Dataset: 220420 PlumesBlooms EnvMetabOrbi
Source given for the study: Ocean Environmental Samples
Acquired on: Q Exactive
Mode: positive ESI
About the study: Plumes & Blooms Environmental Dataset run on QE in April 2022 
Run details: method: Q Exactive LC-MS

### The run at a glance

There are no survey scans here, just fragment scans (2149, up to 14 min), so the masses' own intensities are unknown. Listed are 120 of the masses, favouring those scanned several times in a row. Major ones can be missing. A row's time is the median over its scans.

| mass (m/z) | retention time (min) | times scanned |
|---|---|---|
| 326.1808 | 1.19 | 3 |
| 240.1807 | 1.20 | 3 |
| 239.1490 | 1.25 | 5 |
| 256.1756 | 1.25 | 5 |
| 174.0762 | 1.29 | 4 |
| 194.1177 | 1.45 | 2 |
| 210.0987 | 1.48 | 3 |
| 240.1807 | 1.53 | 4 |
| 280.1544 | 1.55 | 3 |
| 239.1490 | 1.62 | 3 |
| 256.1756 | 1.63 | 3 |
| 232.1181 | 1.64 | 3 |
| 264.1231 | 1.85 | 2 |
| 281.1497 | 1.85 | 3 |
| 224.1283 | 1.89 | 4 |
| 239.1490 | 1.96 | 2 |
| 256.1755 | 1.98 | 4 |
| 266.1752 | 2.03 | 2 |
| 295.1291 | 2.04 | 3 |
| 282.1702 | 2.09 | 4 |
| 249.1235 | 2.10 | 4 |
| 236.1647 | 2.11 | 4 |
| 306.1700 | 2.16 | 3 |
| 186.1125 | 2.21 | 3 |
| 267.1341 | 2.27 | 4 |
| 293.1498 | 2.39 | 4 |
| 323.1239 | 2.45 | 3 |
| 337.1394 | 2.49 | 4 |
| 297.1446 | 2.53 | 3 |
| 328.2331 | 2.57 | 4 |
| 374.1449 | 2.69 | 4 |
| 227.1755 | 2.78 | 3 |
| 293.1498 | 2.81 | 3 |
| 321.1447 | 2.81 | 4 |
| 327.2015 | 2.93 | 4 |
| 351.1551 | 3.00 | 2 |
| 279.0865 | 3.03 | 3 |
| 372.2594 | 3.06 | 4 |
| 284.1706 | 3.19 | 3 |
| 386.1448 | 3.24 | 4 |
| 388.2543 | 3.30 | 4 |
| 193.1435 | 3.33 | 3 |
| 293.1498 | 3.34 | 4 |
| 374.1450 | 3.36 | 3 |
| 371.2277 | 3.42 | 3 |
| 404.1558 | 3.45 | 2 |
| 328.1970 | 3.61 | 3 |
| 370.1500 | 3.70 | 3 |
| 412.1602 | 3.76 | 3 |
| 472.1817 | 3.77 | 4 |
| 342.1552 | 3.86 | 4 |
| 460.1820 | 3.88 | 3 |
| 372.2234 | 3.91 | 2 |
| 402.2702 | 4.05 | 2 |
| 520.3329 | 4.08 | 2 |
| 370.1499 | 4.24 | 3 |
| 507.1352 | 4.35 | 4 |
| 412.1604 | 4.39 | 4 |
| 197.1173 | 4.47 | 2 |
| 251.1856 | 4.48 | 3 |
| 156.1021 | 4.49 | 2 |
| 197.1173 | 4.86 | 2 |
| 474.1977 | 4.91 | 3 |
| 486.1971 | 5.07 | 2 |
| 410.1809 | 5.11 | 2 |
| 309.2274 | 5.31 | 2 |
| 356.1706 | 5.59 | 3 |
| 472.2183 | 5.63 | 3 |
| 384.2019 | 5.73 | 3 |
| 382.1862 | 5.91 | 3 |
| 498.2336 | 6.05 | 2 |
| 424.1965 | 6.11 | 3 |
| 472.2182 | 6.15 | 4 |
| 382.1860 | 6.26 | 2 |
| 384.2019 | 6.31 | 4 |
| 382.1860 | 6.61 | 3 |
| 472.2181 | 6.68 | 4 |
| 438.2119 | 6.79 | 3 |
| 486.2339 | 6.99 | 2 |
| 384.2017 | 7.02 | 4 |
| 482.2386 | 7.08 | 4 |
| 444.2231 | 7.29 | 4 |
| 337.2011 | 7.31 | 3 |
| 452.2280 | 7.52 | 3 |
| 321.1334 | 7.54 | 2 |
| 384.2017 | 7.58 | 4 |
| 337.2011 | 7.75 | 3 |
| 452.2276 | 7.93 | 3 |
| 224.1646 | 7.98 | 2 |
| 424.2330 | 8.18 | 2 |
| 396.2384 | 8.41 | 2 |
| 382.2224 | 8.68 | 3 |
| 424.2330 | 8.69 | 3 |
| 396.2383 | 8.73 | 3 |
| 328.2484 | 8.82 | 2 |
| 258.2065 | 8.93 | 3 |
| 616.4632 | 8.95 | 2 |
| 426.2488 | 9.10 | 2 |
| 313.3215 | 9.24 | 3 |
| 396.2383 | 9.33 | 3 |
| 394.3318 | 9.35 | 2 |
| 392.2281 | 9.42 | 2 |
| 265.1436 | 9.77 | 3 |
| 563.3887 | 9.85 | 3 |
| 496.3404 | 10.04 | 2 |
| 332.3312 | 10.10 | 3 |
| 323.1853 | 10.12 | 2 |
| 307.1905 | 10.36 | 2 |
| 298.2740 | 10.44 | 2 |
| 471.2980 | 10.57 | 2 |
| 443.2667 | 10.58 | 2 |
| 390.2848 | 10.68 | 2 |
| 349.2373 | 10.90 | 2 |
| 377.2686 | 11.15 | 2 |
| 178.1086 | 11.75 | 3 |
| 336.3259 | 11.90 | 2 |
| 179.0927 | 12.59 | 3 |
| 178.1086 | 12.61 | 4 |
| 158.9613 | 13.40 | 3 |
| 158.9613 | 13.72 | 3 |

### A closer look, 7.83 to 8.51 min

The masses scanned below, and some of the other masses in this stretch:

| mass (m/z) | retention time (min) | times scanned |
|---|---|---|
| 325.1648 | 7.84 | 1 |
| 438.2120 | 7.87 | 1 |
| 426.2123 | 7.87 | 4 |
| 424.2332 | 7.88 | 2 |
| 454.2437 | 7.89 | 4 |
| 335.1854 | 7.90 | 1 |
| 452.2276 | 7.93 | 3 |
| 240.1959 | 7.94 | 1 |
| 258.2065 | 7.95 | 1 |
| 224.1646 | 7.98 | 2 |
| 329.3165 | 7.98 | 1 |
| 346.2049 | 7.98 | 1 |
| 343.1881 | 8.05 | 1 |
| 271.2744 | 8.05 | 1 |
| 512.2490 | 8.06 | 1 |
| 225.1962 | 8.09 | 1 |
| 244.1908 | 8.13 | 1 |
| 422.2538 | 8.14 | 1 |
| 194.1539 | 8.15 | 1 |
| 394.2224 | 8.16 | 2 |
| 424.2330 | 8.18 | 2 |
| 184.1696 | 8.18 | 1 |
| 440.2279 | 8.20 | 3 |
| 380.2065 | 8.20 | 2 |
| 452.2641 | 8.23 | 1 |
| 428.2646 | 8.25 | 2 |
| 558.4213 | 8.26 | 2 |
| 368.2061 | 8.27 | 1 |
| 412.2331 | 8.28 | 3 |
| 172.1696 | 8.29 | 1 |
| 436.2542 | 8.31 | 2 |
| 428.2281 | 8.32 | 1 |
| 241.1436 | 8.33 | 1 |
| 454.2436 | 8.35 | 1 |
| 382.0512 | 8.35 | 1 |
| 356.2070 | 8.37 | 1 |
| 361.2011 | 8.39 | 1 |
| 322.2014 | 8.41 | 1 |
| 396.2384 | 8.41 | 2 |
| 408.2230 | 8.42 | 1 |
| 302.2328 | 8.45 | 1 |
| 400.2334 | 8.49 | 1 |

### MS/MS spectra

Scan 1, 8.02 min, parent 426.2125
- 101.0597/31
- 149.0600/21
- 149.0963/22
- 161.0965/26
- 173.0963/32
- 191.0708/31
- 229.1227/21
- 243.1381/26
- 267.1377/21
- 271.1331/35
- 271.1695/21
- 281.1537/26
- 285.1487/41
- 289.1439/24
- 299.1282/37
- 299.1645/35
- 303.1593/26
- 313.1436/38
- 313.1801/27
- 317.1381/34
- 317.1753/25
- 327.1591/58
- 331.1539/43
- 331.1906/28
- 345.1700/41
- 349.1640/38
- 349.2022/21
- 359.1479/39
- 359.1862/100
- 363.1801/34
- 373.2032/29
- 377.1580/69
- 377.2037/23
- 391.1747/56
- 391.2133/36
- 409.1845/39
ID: C21H32NO8+; most likely C21H28O8 as [M+NH4]+. No structure assigned.
Peaks:
- m/z 409.1845 C21H29O8+ (loss of NH3)
- m/z 391.1747 C21H27O7+ (loss of H2O + NH3)
- m/z 363.1801 C20H27O6+ (loss of CH5NO2)
- m/z 359.1479 C20H23O6+
- m/z 349.2022 C20H29O5+ (loss of CH3NO3)
- m/z 349.1640 C19H25O6+ (loss of C2H7NO2)
- m/z 345.1700 C20H25O5+
- m/z 331.1906 C20H27O4+ (loss of CH5NO4)
- m/z 331.1539 C19H23O5+
- m/z 327.1591 C20H23O4+
- m/z 317.1753 C19H25O4+
- m/z 317.1381 C18H21O5+
- m/z 313.1801 C20H25O3+
- m/z 313.1436 C19H21O4+
- m/z 303.1593 C18H23O4+
- m/z 299.1645 C19H23O3+
- m/z 299.1282 C18H19O4+
- m/z 289.1439 C17H21O4+
- m/z 285.1487 C18H21O3+
- m/z 281.1537 C19H21O2+
- m/z 271.1695 C18H23O2+
- m/z 267.1377 C18H19O2+
- m/z 243.1381 C16H19O2+
- m/z 229.1227 C15H17O2+
- m/z 191.0708 C11H11O3+
- m/z 173.0963 C12H13O+
- m/z 161.0965 C11H13O+
- m/z 149.0963 C10H13O+
- m/z 149.0600 C9H9O2+
- m/z 101.0597 C5H9O2+

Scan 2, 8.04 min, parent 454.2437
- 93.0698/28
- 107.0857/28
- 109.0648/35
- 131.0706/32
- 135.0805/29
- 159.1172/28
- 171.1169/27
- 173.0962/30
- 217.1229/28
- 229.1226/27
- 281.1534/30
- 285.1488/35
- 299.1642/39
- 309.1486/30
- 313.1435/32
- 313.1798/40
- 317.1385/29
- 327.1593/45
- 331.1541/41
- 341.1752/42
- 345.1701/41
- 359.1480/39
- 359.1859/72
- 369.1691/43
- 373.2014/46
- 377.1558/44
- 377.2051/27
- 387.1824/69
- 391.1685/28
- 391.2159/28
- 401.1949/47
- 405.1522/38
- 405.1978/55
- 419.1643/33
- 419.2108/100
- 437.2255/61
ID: Composition C23H36NO8+; not identified further.
Peaks:
- m/z 401.1949 C23H29O6+ (loss of 2 H2O + NH3)
- m/z 373.2014 C22H29O5+
- m/z 369.1691 C22H25O5+
- m/z 359.1859 C21H27O5+
- m/z 359.1480 C20H23O6+
- m/z 345.1701 C20H25O5+
- m/z 341.1752 C21H25O4+
- m/z 327.1593 C20H23O4+
- m/z 313.1798 C20H25O3+
- m/z 309.1486 C20H21O3+
- m/z 229.1226 C15H17O2+
- m/z 217.1229 C14H17O2+
- m/z 173.0962 C12H13O+
- m/z 171.1169 C13H15+
- m/z 159.1172 C12H15+
- m/z 135.0805 C9H11O+
- m/z 131.0706 C6H11O3+
- m/z 109.0648 C7H9O+
- m/z 107.0857 C8H11+
- m/z 93.0698 C7H9+

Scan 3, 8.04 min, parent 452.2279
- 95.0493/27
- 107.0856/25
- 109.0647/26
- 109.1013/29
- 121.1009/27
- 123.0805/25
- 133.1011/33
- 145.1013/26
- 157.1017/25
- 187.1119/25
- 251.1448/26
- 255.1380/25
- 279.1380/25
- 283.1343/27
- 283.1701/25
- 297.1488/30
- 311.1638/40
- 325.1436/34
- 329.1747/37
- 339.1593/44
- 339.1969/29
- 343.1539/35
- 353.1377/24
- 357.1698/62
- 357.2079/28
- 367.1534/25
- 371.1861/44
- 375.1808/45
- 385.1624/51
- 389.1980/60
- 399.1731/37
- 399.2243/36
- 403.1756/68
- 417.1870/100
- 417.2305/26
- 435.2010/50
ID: Composition C23H34NO8+; not identified further. This scan alone may not settle the call.
Peaks:
- m/z 435.2010 C23H31O8+ (loss of NH3)
- m/z 403.1756 C22H27O7+
- m/z 399.2243 C20H33NO7+•
- m/z 375.1808 C21H27O6+ (loss of C2H7NO2)
- m/z 371.1861 C22H27O5+
- m/z 367.1534 C22H23O5+
- m/z 357.1698 C21H25O5+
- m/z 353.1377 C21H21O5+
- m/z 343.1539 C20H23O5+
- m/z 339.1969 C22H27O3+
- m/z 339.1593 C21H23O4+
- m/z 329.1747 C20H25O4+
- m/z 325.1436 C20H21O4+
- m/z 311.1638 C20H23O3+
- m/z 283.1701 C19H23O2+
- m/z 255.1380 C17H19O2+
- m/z 187.1119 C13H15O+
- m/z 157.1017 C12H13+
- m/z 145.1013 C11H13+
- m/z 133.1011 C10H13+
- m/z 123.0805 C8H11O+
- m/z 121.1009 C9H13+
- m/z 109.1013 C8H13+
- m/z 109.0647 C7H9O+
- m/z 107.0856 C8H11+
- m/z 95.0493 C6H7O+

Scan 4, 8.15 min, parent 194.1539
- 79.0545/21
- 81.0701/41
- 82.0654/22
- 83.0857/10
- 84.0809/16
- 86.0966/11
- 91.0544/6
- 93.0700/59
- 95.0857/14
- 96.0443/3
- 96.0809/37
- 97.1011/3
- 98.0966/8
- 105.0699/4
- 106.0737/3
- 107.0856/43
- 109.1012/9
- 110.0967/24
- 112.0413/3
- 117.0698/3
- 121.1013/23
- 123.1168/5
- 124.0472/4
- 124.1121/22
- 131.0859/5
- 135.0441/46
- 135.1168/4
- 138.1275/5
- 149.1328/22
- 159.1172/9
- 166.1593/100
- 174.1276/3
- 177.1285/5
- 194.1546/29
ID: Composition C12H20NO+; not identified further.
Peaks:
- m/z 194.1546 precursor
- m/z 177.1285 C12H17O+ (loss of NH3)
- m/z 166.1593 C11H20N+ (loss of CO)
- m/z 159.1172 C12H15+ (loss of H2O + NH3)
- m/z 149.1328 C11H17+ (loss of CH3NO)
- m/z 138.1275 C9H16N+ (loss of C3H4O)
- m/z 135.1168 C10H15+ (loss of C2H5NO)
- m/z 131.0859 C10H11+
- m/z 124.1121 C8H14N+ (loss of C4H6O)
- m/z 123.1168 C9H15+ (loss of C3H5NO)
- m/z 121.1013 C9H13+ (loss of C3H7NO)
- m/z 110.0967 C7H12N+ (loss of C5H8O)
- m/z 109.1012 C8H13+ (loss of C4H7NO)
- m/z 107.0856 C8H11+ (loss of C4H9NO)
- m/z 98.0966 C6H12N+ (loss of C6H8O)
- m/z 96.0809 C6H10N+ (loss of C6H10O)
- m/z 95.0857 C7H11+ (loss of C5H9NO)
- m/z 93.0700 C7H9+
- m/z 91.0544 C7H7+
- m/z 86.0966 C5H12N+
- m/z 84.0809 C5H10N+
- m/z 83.0857 C6H11+
- m/z 82.0654 C5H8N+
- m/z 81.0701 C6H9+
- m/z 79.0545 C6H7+

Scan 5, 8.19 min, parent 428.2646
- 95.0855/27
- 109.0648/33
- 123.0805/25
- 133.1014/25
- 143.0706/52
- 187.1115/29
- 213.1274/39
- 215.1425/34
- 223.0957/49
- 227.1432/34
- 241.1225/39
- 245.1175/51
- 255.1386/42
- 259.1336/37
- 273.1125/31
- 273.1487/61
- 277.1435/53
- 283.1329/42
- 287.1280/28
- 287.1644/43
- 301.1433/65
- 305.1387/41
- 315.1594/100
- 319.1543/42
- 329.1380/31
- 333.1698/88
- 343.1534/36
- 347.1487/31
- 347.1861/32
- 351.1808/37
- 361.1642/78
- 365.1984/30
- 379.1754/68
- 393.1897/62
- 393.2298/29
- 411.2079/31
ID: C22H38NO7+; most likely C22H34O7 as [M+NH4]+. No structure assigned. Some main peaks are unassigned, so the spectrum may be mixed.

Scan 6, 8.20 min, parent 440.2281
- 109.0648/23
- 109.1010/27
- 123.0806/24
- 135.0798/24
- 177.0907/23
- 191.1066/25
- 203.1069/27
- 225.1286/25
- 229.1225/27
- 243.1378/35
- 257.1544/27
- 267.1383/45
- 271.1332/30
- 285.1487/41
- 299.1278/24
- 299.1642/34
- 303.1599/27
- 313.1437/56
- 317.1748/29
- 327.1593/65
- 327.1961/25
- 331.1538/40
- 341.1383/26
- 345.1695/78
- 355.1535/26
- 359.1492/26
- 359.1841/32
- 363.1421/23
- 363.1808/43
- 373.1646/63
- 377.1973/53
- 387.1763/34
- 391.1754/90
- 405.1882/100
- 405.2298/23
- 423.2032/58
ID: C22H34NO8+; most likely C22H30O8 as [M+NH4]+. No structure assigned.
Peaks:
- m/z 423.2032 C22H31O8+ (loss of NH3)
- m/z 391.1754 C21H27O7+
- m/z 377.1973 C21H29O6+ (loss of CH5NO2)
- m/z 373.1646 C21H25O6+
- m/z 363.1808 C20H27O6+ (loss of C2H7NO2)
- m/z 359.1492 C20H23O6+
- m/z 355.1535 C21H23O5+
- m/z 345.1695 C20H25O5+
- m/z 341.1383 C20H21O5+
- m/z 331.1538 C19H23O5+
- m/z 327.1961 C21H27O3+
- m/z 327.1593 C20H23O4+
- m/z 317.1748 C19H25O4+
- m/z 313.1437 C19H21O4+
- m/z 303.1599 C18H23O4+
- m/z 299.1642 C19H23O3+
- m/z 257.1544 C17H21O2+
- m/z 243.1378 C16H19O2+
- m/z 229.1225 C15H17O2+
- m/z 225.1286 C16H17O+
- m/z 203.1069 C13H15O2+
- m/z 191.1066 C12H15O2+
- m/z 177.0907 C11H13O2+
- m/z 135.0798 C9H11O+
- m/z 123.0806 C8H11O+
- m/z 109.1010 C8H13+
- m/z 109.0648 C7H9O+

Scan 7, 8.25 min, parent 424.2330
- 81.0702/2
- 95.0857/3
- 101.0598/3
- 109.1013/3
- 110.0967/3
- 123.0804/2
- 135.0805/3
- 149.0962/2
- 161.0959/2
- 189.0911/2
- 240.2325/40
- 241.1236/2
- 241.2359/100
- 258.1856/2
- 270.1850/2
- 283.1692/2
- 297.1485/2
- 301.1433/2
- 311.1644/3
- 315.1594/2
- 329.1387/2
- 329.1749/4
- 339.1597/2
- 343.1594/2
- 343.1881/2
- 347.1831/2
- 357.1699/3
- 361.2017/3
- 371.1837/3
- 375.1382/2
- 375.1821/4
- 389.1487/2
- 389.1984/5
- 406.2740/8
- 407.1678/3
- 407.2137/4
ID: Composition C22H34NO7+; not identified further. Some main peaks are unassigned, so the spectrum may be mixed.

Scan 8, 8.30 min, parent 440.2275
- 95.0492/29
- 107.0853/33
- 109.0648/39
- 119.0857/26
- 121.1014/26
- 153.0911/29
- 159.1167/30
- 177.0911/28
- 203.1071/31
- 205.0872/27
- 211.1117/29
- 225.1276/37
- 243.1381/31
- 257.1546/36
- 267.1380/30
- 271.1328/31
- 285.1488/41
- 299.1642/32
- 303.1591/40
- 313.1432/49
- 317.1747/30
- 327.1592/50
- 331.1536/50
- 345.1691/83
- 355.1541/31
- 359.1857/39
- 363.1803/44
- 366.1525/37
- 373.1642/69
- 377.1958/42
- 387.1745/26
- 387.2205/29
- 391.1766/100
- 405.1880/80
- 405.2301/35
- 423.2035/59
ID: C22H34NO8+; most likely C22H30O8 as [M+NH4]+. No structure assigned.
Peaks:
- m/z 423.2035 C22H31O8+ (loss of NH3)
- m/z 391.1766 C21H27O7+
- m/z 377.1958 C21H29O6+ (loss of CH5NO2)
- m/z 373.1642 C21H25O6+
- m/z 363.1803 C20H27O6+ (loss of C2H7NO2)
- m/z 359.1857 C21H27O5+
- m/z 355.1541 C21H23O5+
- m/z 345.1691 C20H25O5+
- m/z 331.1536 C19H23O5+
- m/z 327.1592 C20H23O4+
- m/z 317.1747 C19H25O4+
- m/z 313.1432 C19H21O4+
- m/z 303.1591 C18H23O4+
- m/z 299.1642 C19H23O3+
- m/z 257.1546 C17H21O2+
- m/z 243.1381 C16H19O2+
- m/z 225.1276 C16H17O+
- m/z 211.1117 C15H15O+
- m/z 203.1071 C13H15O2+
- m/z 177.0911 C11H13O2+
- m/z 159.1167 C12H15+
- m/z 153.0911 C9H13O2+
- m/z 121.1014 C9H13+
- m/z 119.0857 C9H11+
- m/z 109.0648 C7H9O+
- m/z 107.0853 C8H11+
- m/z 95.0492 C6H7O+

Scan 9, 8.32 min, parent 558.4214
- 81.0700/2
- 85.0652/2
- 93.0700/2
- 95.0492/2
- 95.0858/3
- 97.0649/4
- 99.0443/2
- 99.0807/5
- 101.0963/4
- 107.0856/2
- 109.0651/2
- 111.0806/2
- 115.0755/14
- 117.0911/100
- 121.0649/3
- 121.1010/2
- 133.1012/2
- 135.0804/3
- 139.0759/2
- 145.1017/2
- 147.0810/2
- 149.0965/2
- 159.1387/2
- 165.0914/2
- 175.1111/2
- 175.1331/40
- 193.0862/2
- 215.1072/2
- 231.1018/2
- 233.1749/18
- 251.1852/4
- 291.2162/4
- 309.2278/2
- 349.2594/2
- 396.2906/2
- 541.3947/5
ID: Tentatively PPG (9), CC(O)COC(C)COC(C)COC(C)COC(C)COC(C)COC(C)COC(C)COC(C)CO (C27H56O10, [M+NH4]+). Likely class: Organooxygen compounds.
Ranked candidates for C27H56O10 [M+NH4]+:
- PPG (9), CC(O)COC(C)COC(C)COC(C)COC(C)COC(C)COC(C)COC(C)COC(C)CO 0.65
- none of these 0.35
Peaks:
- m/z 541.3947 C27H57O10+ (loss of NH3)
- m/z 291.2162 C15H31O5+
- m/z 233.1749 C12H25O4+
- m/z 175.1331 C9H19O3+
- m/z 117.0911 C6H13O2+
- m/z 115.0755 C6H11O2+
- m/z 99.0807 C6H11O+
- m/z 97.0649 C6H9O+

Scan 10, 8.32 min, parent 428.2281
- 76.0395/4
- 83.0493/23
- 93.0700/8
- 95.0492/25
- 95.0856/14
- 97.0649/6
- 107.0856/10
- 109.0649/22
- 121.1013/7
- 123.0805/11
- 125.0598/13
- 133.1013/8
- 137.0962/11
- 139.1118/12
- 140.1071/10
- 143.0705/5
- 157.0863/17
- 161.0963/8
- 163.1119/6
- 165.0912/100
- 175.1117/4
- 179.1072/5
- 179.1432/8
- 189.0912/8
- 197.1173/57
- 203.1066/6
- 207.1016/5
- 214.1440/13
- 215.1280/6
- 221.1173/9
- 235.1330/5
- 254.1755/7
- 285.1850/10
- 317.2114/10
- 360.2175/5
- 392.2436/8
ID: C21H34NO8+; most likely C21H30O8 as [M+NH4]+. No structure assigned. This scan alone may not settle the call.
Peaks:
- m/z 317.2114 C20H29O3+
- m/z 285.1850 C19H25O2+
- m/z 254.1755 C14H24NO3+
- m/z 235.1330 C14H19O3+
- m/z 221.1173 C13H17O3+
- m/z 215.1280 C11H19O4+
- m/z 214.1440 C11H20NO3+
- m/z 207.1016 C12H15O3+
- m/z 203.1066 C13H15O2+
- m/z 197.1173 C11H17O3+
- m/z 189.0912 C12H13O2+
- m/z 179.1432 C12H19O+
- m/z 179.1072 C11H15O2+
- m/z 175.1117 C12H15O+
- m/z 165.0912 C10H13O2+
- m/z 163.1119 C11H15O+
- m/z 161.0963 C11H13O+
- m/z 157.0863 C8H13O3+
- m/z 143.0705 C7H11O3+
- m/z 139.1118 C9H15O+
- m/z 137.0962 C9H13O+
- m/z 133.1013 C10H13+
- m/z 125.0598 C7H9O2+
- m/z 123.0805 C8H11O+
- m/z 121.1013 C9H13+
- m/z 109.0649 C7H9O+
- m/z 107.0856 C8H11+
- m/z 97.0649 C6H9O+
- m/z 95.0856 C7H11+
- m/z 95.0492 C6H7O+
- m/z 93.0700 C7H9+
- m/z 83.0493 C5H7O+

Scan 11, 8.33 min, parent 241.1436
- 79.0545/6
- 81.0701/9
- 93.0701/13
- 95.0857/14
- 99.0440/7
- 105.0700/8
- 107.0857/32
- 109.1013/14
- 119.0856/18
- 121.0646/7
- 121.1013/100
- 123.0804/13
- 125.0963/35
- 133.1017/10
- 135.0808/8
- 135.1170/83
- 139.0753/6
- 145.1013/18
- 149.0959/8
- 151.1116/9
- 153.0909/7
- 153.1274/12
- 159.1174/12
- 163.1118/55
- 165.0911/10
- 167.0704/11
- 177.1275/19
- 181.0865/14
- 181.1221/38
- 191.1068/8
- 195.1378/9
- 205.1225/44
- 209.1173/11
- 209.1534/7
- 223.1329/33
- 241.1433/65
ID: C13H21O4+; most likely C13H20O4 as [M+H]+. No structure assigned.
Peaks:
- m/z 241.1433 precursor
- m/z 223.1329 C13H19O3+ (loss of H2O)
- m/z 209.1173 C12H17O3+ (loss of CH4O)
- m/z 205.1225 C13H17O2+ (loss of 2 H2O)
- m/z 195.1378 C12H19O2+ (loss of CH2O2)
- m/z 191.1068 C12H15O2+
- m/z 181.1221 C11H17O2+ (loss of C2H4O2)
- m/z 181.0865 C10H13O3+ (loss of C3H8O)
- m/z 177.1275 C12H17O+ (loss of CH2O2 + H2O)
- m/z 167.0704 C9H11O3+ (loss of C4H10O)
- m/z 165.0911 C10H13O2+ (loss of C3H8O2)
- m/z 163.1118 C11H15O+ (loss of C2H6O3)
- m/z 159.1174 C12H15+
- m/z 153.1274 C10H17O+ (loss of C3H4O3)
- m/z 153.0909 C9H13O2+ (loss of C4H8O2)
- m/z 151.1116 C10H15O+ (loss of C3H6O3)
- m/z 149.0959 C10H13O+ (loss of C3H8O3)
- m/z 145.1013 C11H13+
- m/z 139.0753 C8H11O2+
- m/z 135.1170 C10H15+
- m/z 135.0808 C9H11O+
- m/z 133.1017 C10H13+
- m/z 125.0963 C8H13O+
- m/z 123.0804 C8H11O+
- m/z 121.1013 C9H13+
- m/z 121.0646 C8H9O+
- m/z 119.0856 C9H11+
- m/z 109.1013 C8H13+
- m/z 107.0857 C8H11+
- m/z 105.0700 C8H9+
- m/z 99.0440 C5H7O2+
- m/z 95.0857 C7H11+
- m/z 93.0701 C7H9+
- m/z 81.0701 C6H9+
- m/z 79.0545 C6H7+

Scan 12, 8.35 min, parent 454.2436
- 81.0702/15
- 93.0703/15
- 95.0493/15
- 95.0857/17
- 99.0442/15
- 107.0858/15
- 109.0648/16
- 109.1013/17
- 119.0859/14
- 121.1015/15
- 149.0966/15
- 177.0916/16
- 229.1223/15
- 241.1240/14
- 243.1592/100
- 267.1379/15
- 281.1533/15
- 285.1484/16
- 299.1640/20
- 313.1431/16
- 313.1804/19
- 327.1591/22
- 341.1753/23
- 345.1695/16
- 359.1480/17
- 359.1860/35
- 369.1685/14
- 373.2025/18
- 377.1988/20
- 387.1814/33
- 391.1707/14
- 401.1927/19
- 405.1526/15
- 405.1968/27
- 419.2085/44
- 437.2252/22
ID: C23H36NO8+; most likely C23H32O8 as [M+NH4]+. No structure assigned.
Peaks:
- m/z 419.2085 C23H31O7+ (loss of H2O + NH3)
- m/z 387.1814 C22H27O6+
- m/z 373.2025 C22H29O5+
- m/z 359.1860 C21H27O5+
- m/z 359.1480 C20H23O6+
- m/z 345.1695 C20H25O5+
- m/z 341.1753 C21H25O4+
- m/z 327.1591 C20H23O4+
- m/z 313.1804 C20H25O3+
- m/z 243.1592 C13H23O4+
- m/z 229.1223 C15H17O2+
- m/z 177.0916 C11H13O2+
- m/z 149.0966 C10H13O+
- m/z 121.1015 C9H13+
- m/z 119.0859 C9H11+
- m/z 109.1013 C8H13+
- m/z 109.0648 C7H9O+
- m/z 107.0858 C8H11+
- m/z 99.0442 C5H7O2+
- m/z 95.0857 C7H11+
- m/z 95.0493 C6H7O+
- m/z 93.0703 C7H9+
- m/z 81.0702 C6H9+

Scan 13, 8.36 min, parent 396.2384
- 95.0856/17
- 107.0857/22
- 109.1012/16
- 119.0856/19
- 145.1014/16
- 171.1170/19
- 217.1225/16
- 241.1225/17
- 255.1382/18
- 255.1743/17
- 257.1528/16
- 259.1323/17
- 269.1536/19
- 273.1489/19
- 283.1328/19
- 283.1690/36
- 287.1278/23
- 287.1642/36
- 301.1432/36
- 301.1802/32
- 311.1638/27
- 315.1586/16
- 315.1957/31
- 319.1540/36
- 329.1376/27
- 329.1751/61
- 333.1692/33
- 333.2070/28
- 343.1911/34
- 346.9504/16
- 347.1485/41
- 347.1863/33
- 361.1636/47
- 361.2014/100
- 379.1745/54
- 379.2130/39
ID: C21H34NO6+; most likely C21H30O6 as [M+NH4]+. No structure assigned.
Peaks:
- m/z 379.2130 C21H31O6+ (loss of NH3)
- m/z 361.2014 C21H29O5+ (loss of H2O + NH3)
- m/z 347.1863 C20H27O5+
- m/z 343.1911 C21H27O4+ (loss of 2 H2O + NH3)
- m/z 333.2070 C20H29O4+ (loss of CH5NO2)
- m/z 333.1692 C19H25O5+
- m/z 329.1751 C20H25O4+
- m/z 319.1540 C18H23O5+
- m/z 315.1957 C20H27O3+
- m/z 315.1586 C19H23O4+
- m/z 311.1638 C20H23O3+
- m/z 301.1802 C19H25O3+
- m/z 301.1432 C18H21O4+
- m/z 287.1642 C18H23O3+
- m/z 283.1690 C19H23O2+
- m/z 283.1328 C18H19O3+
- m/z 269.1536 C18H21O2+
- m/z 255.1743 C18H23O+
- m/z 217.1225 C14H17O2+
- m/z 171.1170 C13H15+
- m/z 145.1014 C11H13+
- m/z 119.0856 C9H11+
- m/z 109.1012 C8H13+
- m/z 107.0857 C8H11+
- m/z 95.0856 C7H11+

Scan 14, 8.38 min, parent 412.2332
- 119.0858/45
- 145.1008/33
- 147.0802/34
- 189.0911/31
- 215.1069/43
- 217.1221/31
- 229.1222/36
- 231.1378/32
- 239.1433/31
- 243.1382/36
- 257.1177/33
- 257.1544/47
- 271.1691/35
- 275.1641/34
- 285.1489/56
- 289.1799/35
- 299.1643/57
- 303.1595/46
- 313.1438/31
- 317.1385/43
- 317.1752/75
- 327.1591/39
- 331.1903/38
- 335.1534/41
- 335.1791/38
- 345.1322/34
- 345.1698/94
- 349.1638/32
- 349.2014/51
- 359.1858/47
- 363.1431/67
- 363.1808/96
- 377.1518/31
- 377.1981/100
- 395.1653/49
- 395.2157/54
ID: C21H34NO7+; most likely C21H30O7 as [M+NH4]+. No structure assigned.
Peaks:
- m/z 363.1808 C20H27O6+
- m/z 359.1858 C21H27O5+ (loss of 2 H2O + NH3)
- m/z 349.2014 C20H29O5+ (loss of CH5NO2)
- m/z 349.1638 C19H25O6+
- m/z 345.1698 C20H25O5+
- m/z 331.1903 C20H27O4+
- m/z 327.1591 C20H23O4+
- m/z 317.1752 C19H25O4+
- m/z 317.1385 C18H21O5+
- m/z 313.1438 C19H21O4+
- m/z 303.1595 C18H23O4+
- m/z 299.1643 C19H23O3+
- m/z 289.1799 C18H25O3+
- m/z 285.1489 C18H21O3+
- m/z 275.1641 C17H23O3+
- m/z 271.1691 C18H23O2+
- m/z 231.1378 C15H19O2+
- m/z 217.1221 C14H17O2+
- m/z 215.1069 C14H15O2+
- m/z 189.0911 C12H13O2+
- m/z 147.0802 C10H11O+
- m/z 145.1008 C11H13+
- m/z 119.0858 C9H11+

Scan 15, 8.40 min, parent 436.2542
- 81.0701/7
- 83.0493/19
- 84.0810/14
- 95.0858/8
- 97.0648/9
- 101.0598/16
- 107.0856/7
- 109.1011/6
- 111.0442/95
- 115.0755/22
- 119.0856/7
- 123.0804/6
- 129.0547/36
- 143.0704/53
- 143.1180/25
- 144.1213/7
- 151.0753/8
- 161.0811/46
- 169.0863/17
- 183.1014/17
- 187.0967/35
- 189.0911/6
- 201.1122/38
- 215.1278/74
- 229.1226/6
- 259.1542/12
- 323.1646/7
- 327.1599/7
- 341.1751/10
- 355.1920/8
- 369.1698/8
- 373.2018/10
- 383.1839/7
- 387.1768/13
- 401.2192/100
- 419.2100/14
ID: C20H38NO9+; most likely C20H34O9 as [M+NH4]+. No structure assigned.
Peaks:
- m/z 259.1542 C13H23O5+
- m/z 229.1226 C15H17O2+
- m/z 215.1278 C11H19O4+
- m/z 201.1122 C10H17O4+
- m/z 189.0911 C12H13O2+
- m/z 187.0967 C9H15O4+
- m/z 183.1014 C10H15O3+
- m/z 169.0863 C9H13O3+
- m/z 161.0811 C7H13O4+
- m/z 151.0753 C9H11O2+
- m/z 143.0704 C7H11O3+
- m/z 129.0547 C6H9O3+
- m/z 123.0804 C8H11O+
- m/z 119.0856 C9H11+
- m/z 115.0755 C6H11O2+
- m/z 111.0442 C6H7O2+
- m/z 109.1011 C8H13+
- m/z 107.0856 C8H11+
- m/z 101.0598 C5H9O2+
- m/z 97.0648 C6H9O+
- m/z 95.0858 C7H11+
- m/z 83.0493 C5H7O+
- m/z 81.0701 C6H9+

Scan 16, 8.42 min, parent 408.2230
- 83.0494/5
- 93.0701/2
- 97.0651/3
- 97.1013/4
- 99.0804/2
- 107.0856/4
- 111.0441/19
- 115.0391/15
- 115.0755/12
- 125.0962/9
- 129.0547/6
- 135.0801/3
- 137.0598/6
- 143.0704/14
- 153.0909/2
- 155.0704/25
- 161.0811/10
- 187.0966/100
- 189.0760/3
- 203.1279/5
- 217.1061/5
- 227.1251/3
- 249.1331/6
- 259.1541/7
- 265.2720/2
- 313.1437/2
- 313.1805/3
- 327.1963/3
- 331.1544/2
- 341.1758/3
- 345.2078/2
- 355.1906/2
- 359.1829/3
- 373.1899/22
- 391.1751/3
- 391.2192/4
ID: C18H34NO9+; most likely C18H30O9 as [M+NH4]+. No structure assigned. Likely class: Carboxylic acids and derivatives.
Peaks:
- m/z 259.1541 C13H23O5+
- m/z 249.1331 C11H21O6+
- m/z 203.1279 C10H19O4+
- m/z 187.0966 C9H15O4+
- m/z 161.0811 C7H13O4+
- m/z 155.0704 C8H11O3+
- m/z 143.0704 C7H11O3+
- m/z 137.0598 C8H9O2+
- m/z 129.0547 C6H9O3+
- m/z 125.0962 C8H13O+
- m/z 115.0755 C6H11O2+
- m/z 115.0391 C5H7O3+
- m/z 111.0441 C6H7O2+
- m/z 97.1013 C7H13+
- m/z 83.0494 C5H7O+

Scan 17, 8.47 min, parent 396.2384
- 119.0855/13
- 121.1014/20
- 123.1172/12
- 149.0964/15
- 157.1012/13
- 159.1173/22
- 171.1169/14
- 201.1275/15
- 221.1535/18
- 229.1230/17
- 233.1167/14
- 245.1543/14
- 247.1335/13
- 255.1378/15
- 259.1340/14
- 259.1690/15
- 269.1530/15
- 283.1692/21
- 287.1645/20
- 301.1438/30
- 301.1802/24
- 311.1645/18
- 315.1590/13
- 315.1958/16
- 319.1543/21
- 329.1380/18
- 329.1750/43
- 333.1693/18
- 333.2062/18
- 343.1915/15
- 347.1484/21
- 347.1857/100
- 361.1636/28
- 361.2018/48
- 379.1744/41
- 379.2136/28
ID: C21H34NO6+; most likely C21H30O6 as [M+NH4]+. No structure assigned.
Peaks:
- m/z 361.2018 C21H29O5+ (loss of H2O + NH3)
- m/z 347.1857 C20H27O5+
- m/z 343.1915 C21H27O4+ (loss of 2 H2O + NH3)
- m/z 333.2062 C20H29O4+ (loss of CH5NO2)
- m/z 333.1693 C19H25O5+
- m/z 329.1750 C20H25O4+
- m/z 319.1543 C18H23O5+
- m/z 315.1958 C20H27O3+
- m/z 315.1590 C19H23O4+
- m/z 311.1645 C20H23O3+
- m/z 301.1802 C19H25O3+
- m/z 301.1438 C18H21O4+
- m/z 287.1645 C18H23O3+
- m/z 283.1692 C19H23O2+
- m/z 269.1530 C18H21O2+
- m/z 259.1690 C17H23O2+
- m/z 247.1335 C15H19O3+
- m/z 245.1543 C16H21O2+
- m/z 233.1167 C14H17O3+
- m/z 221.1535 C14H21O2+
- m/z 201.1275 C14H17O+
- m/z 171.1169 C13H15+
- m/z 159.1173 C12H15+
- m/z 157.1012 C12H13+
- m/z 149.0964 C10H13O+
- m/z 123.1172 C9H15+
- m/z 121.1014 C9H13+
- m/z 119.0855 C9H11+

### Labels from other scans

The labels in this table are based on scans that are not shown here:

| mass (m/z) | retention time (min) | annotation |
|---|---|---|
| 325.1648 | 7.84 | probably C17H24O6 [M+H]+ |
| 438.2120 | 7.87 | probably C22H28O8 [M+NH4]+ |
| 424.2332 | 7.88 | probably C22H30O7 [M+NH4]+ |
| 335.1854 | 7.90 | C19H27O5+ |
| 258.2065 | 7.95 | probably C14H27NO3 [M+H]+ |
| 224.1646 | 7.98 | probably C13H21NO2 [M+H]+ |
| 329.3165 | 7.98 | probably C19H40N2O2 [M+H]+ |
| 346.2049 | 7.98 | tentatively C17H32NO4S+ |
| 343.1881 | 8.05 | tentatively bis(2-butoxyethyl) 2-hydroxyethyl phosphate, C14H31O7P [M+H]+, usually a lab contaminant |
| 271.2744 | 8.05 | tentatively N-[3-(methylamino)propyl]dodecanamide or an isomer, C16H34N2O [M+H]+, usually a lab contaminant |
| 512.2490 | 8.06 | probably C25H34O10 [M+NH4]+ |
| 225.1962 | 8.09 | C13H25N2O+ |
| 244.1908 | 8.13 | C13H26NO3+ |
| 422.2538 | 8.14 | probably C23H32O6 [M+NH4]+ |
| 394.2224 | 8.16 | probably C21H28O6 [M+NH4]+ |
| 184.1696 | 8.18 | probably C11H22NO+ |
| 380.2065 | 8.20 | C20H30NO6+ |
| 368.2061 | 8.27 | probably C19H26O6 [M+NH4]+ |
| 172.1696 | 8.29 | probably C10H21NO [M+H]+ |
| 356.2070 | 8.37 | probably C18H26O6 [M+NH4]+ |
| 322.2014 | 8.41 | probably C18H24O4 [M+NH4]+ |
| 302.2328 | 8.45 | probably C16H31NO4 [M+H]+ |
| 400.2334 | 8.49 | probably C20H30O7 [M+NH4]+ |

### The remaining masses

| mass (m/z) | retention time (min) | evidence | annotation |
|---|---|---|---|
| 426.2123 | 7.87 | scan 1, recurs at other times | probably C21H28O8 [M+NH4]+ (perhaps background, or a peak's tail) |
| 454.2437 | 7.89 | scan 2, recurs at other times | C23H36NO8+ (perhaps background, or a peak's tail) |
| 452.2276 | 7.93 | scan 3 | probably C23H34NO8+ |
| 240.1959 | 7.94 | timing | probably [M+H-H2O]+ of the molecule that gives 258.2065 (C14H27NO3) |
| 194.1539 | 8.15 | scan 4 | C12H20NO+ |
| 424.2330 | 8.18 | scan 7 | probably C22H34NO7+ (the spectrum may be mixed) |
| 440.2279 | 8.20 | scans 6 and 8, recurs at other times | probably C22H30O8 [M+NH4]+ (perhaps background, or a peak's tail) |
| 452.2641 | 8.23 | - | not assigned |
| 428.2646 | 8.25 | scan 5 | probably C22H34O7 [M+NH4]+ (the spectrum may be mixed) |
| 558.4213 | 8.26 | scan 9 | tentatively PPG (9), C27H56O10 [M+NH4]+, usually a lab contaminant |
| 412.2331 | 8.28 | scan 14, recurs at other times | probably C21H30O7 [M+NH4]+ (perhaps background, or a peak's tail) |
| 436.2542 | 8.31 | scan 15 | probably C20H34O9 [M+NH4]+ |
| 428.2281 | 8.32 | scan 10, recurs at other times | probably C21H30O8 [M+NH4]+ (perhaps background, or a peak's tail) |
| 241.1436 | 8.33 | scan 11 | probably C13H20O4 [M+H]+ |
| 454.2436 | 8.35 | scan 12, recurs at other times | probably C23H32O8 [M+NH4]+ (perhaps background, or a peak's tail) |
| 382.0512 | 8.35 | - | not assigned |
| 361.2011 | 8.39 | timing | probably [M+H-H2O]+ of the molecule that gives 396.2384 (C21H30O6) |
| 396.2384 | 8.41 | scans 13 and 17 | probably C21H30O6 [M+NH4]+ |
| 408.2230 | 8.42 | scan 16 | probably C18H30O9 [M+NH4]+ |

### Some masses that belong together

- At 7.95 min, 2 masses probably come from one molecule, C14H27NO3: 258.2065 [M+H]+ and 240.1959 [M+H-H2O]+.
- At 8.41 min, 2 masses probably come from one molecule, C21H30O6: 396.2384 [M+NH4]+ and 361.2011 [M+H-H2O]+.